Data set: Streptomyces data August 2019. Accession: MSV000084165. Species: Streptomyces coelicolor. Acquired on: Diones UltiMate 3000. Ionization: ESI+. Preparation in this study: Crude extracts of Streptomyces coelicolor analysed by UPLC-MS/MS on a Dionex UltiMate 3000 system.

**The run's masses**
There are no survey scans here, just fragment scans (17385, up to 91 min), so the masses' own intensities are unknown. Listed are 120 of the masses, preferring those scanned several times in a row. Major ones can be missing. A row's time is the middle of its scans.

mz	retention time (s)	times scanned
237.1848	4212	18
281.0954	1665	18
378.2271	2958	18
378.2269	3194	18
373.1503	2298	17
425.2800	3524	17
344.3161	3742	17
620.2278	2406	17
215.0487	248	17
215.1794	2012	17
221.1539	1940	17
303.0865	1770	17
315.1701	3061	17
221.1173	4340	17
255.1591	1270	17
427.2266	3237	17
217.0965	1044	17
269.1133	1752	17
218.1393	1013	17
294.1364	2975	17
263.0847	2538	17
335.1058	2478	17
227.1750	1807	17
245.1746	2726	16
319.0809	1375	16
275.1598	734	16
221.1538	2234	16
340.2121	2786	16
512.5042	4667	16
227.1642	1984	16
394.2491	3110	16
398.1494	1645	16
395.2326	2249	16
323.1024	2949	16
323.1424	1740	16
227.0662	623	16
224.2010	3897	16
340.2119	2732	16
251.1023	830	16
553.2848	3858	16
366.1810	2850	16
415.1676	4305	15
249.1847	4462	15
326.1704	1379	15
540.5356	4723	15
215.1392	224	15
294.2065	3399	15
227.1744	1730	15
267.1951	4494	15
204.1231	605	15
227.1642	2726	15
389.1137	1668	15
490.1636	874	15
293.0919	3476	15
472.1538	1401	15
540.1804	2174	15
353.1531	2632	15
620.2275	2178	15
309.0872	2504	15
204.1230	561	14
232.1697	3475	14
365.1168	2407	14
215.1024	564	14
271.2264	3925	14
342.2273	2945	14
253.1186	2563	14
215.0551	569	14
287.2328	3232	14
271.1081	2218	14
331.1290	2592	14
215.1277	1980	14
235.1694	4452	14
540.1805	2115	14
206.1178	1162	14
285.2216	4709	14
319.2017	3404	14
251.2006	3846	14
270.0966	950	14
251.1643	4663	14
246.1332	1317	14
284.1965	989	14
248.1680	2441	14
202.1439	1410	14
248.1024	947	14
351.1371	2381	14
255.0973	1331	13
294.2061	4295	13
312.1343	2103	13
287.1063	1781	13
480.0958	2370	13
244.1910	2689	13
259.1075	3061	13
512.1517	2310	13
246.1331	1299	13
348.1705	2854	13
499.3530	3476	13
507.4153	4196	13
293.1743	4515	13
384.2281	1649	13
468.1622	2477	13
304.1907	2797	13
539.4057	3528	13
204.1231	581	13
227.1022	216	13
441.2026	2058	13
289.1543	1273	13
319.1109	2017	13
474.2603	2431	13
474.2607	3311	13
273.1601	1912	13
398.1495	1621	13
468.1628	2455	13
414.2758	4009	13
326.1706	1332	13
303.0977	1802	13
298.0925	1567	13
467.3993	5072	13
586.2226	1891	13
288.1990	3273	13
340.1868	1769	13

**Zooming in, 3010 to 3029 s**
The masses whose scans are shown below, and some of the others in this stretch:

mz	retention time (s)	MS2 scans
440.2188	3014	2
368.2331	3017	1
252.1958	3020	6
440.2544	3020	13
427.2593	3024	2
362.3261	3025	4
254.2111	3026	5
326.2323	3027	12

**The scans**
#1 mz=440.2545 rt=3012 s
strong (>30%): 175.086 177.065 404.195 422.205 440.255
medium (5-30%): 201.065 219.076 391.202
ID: Ion formula probably C25H34N3O4+. A better scan would help confirm this. (p = 0.81).
Peak assignments: 175.086: C10H11N2O+ | 177.065: C9H9N2O2+ | 201.065: C11H9N2O2+ | 219.076: C11H11N2O3+ | 391.202: C24H27N2O3+ | 440.255: C25H34N3O4+ precursor

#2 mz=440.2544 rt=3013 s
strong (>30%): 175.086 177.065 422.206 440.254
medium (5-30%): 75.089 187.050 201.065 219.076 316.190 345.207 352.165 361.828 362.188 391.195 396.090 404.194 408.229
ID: Ion formula probably C25H34N3O4+. A better scan would help confirm this. (p = 0.81).
Peak assignments: 175.086: C10H11N2O+ | 177.065: C9H9N2O2+ | 187.050: C10H7N2O2+ | 201.065: C11H9N2O2+ | 219.076: C11H11N2O3+ | 316.190: C19H26NO3+ | 345.207: C21H29O4+ | 352.165: C20H22N3O3+ | 362.188: C22H24N3O2+ | 408.229: C24H30N3O3+ | 440.254: C25H34N3O4+ precursor

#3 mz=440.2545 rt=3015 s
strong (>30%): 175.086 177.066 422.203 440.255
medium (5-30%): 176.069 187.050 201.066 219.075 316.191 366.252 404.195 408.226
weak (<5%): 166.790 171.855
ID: Ion formula probably C25H34N3O4+. A better scan would help confirm this. (p = 0.81).
Peak assignments: 175.086: C10H11N2O+ | 176.069: C10H10NO2+ | 177.066: C9H9N2O2+ | 187.050: C10H7N2O2+ | 201.066: C11H9N2O2+ | 219.075: C11H11N2O3+ | 316.191: C19H26NO3+ | 366.252: C23H32N3O+ | 408.226: C24H30N3O3+ | 440.255: C25H34N3O4+ precursor

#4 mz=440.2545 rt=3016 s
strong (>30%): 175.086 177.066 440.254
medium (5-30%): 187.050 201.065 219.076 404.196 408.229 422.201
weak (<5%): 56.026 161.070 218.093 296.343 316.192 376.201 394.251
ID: Ion formula probably C25H34N3O4+. A better scan would help confirm this. (p = 0.79).
Peak assignments: 161.070: C9H9N2O+ | 175.086: C10H11N2O+ | 177.066: C9H9N2O2+ | 187.050: C10H7N2O2+ | 201.065: C11H9N2O2+ | 219.076: C11H11N2O3+ | 316.192: C19H26NO3+ | 376.201: C23H26N3O2+ | 394.251: C24H32N3O2+ | 408.229: C24H30N3O3+ | 440.254: C25H34N3O4+ precursor

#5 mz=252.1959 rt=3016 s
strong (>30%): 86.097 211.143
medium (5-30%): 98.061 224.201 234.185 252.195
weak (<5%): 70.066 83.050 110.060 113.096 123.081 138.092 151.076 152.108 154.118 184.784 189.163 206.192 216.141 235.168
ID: Ion formula C15H26NO2+; adduct and structure open.

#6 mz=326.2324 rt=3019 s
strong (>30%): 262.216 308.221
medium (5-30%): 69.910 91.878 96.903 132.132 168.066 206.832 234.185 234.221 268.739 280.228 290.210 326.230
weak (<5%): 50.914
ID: C18H32NO4+; most likely C18H31NO4 as [M+H]+. No structure assigned. (p = 0.84).
Peak assignments: 168.066: C8H10NO3+ | 234.185: C15H24NO+ | 234.221: C16H28N+ | 262.216: C17H28NO+ | 280.228: C17H30NO2+ | 290.210: C18H28NO2+ | 308.221: C18H30NO3+ | 326.230: C18H32NO4+ precursor

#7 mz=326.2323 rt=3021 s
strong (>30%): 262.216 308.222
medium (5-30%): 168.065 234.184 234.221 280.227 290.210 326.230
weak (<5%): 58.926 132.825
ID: C18H32NO4+; most likely C18H31NO4 as [M+H]+. No structure assigned. (p = 0.85).
Peak assignments: 168.065: C8H10NO3+ | 234.184: C15H24NO+ | 234.221: C16H28N+ | 262.216: C17H28NO+ | 280.227: C17H30NO2+ | 290.210: C18H28NO2+ | 308.222: C18H30NO3+ | 326.230: C18H32NO4+ precursor

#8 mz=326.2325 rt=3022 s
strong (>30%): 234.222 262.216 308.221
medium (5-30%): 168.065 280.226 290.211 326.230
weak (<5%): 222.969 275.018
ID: C18H32NO4+; most likely C18H31NO4 as [M+H]+. No structure assigned. (p = 0.85).
Peak assignments: 168.065: C8H10NO3+ | 234.222: C16H28N+ | 262.216: C17H28NO+ | 280.226: C17H30NO2+ | 290.211: C18H28NO2+ | 308.221: C18H30NO3+ | 326.230: C18H32NO4+ precursor

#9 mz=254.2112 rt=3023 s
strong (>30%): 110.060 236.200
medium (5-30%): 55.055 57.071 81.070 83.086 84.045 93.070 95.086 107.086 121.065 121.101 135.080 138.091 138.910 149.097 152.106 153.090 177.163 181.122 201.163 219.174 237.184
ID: Ion formula C15H28NO2+; adduct and structure open. (p = 0.95).
Peak assignments: 55.055: C4H7+ | 57.071: C4H9+ | 81.070: C6H9+ | 83.086: C6H11+ | 84.045: C4H6NO+ | 93.070: C7H9+ | 95.086: C7H11+ | 107.086: C8H11+ | 110.060: C6H8NO+ | 121.065: C8H9O+ | 121.101: C9H13+ | 135.080: C9H11O+ | 138.091: C8H12NO+ | 152.106: C9H14NO+ | 153.090: C9H13O2+ | 177.163: C13H21+ | 181.122: C11H17O2+ | 201.163: C15H21+ | 219.174: C15H23O+ | 236.200: C15H26NO+ | 237.184: C15H25O2+

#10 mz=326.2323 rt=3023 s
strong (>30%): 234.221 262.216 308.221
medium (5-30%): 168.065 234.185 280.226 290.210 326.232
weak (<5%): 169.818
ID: C18H32NO4+; most likely C18H31NO4 as [M+H]+. No structure assigned. (p = 0.85).
Peak assignments: 168.065: C8H10NO3+ | 234.185: C15H24NO+ | 234.221: C16H28N+ | 262.216: C17H28NO+ | 280.226: C17H30NO2+ | 290.210: C18H28NO2+ | 308.221: C18H30NO3+ | 326.232: C18H32NO4+ precursor

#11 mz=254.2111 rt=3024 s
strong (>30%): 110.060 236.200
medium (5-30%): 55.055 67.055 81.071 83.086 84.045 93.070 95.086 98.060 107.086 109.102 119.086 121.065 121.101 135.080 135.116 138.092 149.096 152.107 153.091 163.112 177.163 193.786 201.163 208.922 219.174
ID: Ion formula C15H28NO2+; adduct and structure open. (p = 0.95).
Peak assignments: 55.055: C4H7+ | 67.055: C5H7+ | 81.071: C6H9+ | 83.086: C6H11+ | 84.045: C4H6NO+ | 93.070: C7H9+ | 95.086: C7H11+ | 98.060: C5H8NO+ | 107.086: C8H11+ | 109.102: C8H13+ | 110.060: C6H8NO+ | 119.086: C9H11+ | 121.065: C8H9O+ | 121.101: C9H13+ | 135.080: C9H11O+ | 135.116: C10H15+ | 138.092: C8H12NO+ | 152.107: C9H14NO+ | 153.091: C9H13O2+ | 177.163: C13H21+ | 201.163: C15H21+ | 219.174: C15H23O+ | 236.200: C15H26NO+

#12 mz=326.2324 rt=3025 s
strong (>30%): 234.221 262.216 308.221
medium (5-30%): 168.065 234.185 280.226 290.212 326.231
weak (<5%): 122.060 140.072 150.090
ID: C18H32NO4+; most likely C18H31NO4 as [M+H]+. No structure assigned. (p = 0.85).
Peak assignments: 168.065: C8H10NO3+ | 234.185: C15H24NO+ | 234.221: C16H28N+ | 262.216: C17H28NO+ | 280.226: C17H30NO2+ | 290.212: C18H28NO2+ | 308.221: C18H30NO3+ | 326.231: C18H32NO4+ precursor

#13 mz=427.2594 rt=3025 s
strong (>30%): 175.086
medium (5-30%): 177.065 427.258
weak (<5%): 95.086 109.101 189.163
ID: Formula candidates: C25H35N2O4+, score 0.59. If right, neutral C25H34N2O4, [M+H]+. Under C25H35N2O4+: assigned product ions: 177.065 C9H9N2O2+, 175.086 C10H11N2O+.

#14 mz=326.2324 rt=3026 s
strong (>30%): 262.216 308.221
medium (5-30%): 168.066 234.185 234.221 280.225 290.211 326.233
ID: C18H32NO4+; most likely C18H31NO4 as [M+H]+. No structure assigned. (p = 0.85).
Peak assignments: 168.066: C8H10NO3+ | 234.185: C15H24NO+ | 234.221: C16H28N+ | 262.216: C17H28NO+ | 280.225: C17H30NO2+ | 290.211: C18H28NO2+ | 308.221: C18H30NO3+ | 326.233: C18H32NO4+ precursor

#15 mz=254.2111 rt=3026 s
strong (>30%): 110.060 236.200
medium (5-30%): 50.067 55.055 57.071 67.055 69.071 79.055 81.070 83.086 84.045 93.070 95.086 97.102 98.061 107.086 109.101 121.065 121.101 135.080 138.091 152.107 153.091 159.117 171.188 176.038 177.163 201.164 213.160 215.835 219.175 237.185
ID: Ion formula C15H28NO2+; adduct and structure open. (p = 0.95).
Peak assignments: 55.055: C4H7+ | 57.071: C4H9+ | 67.055: C5H7+ | 69.071: C5H9+ | 79.055: C6H7+ | 81.070: C6H9+ | 83.086: C6H11+ | 84.045: C4H6NO+ | 93.070: C7H9+ | 95.086: C7H11+ | 97.102: C7H13+ | 98.061: C5H8NO+ | 107.086: C8H11+ | 109.101: C8H13+ | 110.060: C6H8NO+ | 121.065: C8H9O+ | 121.101: C9H13+ | 135.080: C9H11O+ | 138.091: C8H12NO+ | 152.107: C9H14NO+ | 153.091: C9H13O2+ | 159.117: C12H15+ | 177.163: C13H21+ | 201.164: C15H21+ | 219.175: C15H23O+ | 236.200: C15H26NO+ | 237.185: C15H25O2+

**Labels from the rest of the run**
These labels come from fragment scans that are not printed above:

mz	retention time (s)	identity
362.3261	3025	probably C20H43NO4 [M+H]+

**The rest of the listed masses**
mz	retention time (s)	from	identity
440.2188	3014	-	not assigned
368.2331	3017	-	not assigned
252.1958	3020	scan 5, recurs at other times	probably C15H26NO2+ (perhaps background, or a peak's tail)
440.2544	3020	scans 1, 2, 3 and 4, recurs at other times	tentatively C25H34N3O4+ (perhaps background, or a peak's tail)
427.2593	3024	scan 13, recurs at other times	not assigned (perhaps background, or a peak's tail)
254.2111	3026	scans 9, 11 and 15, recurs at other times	C15H28NO2+ (perhaps background, or a peak's tail)
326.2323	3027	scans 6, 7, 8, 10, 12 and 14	probably C18H31NO4 [M+H]+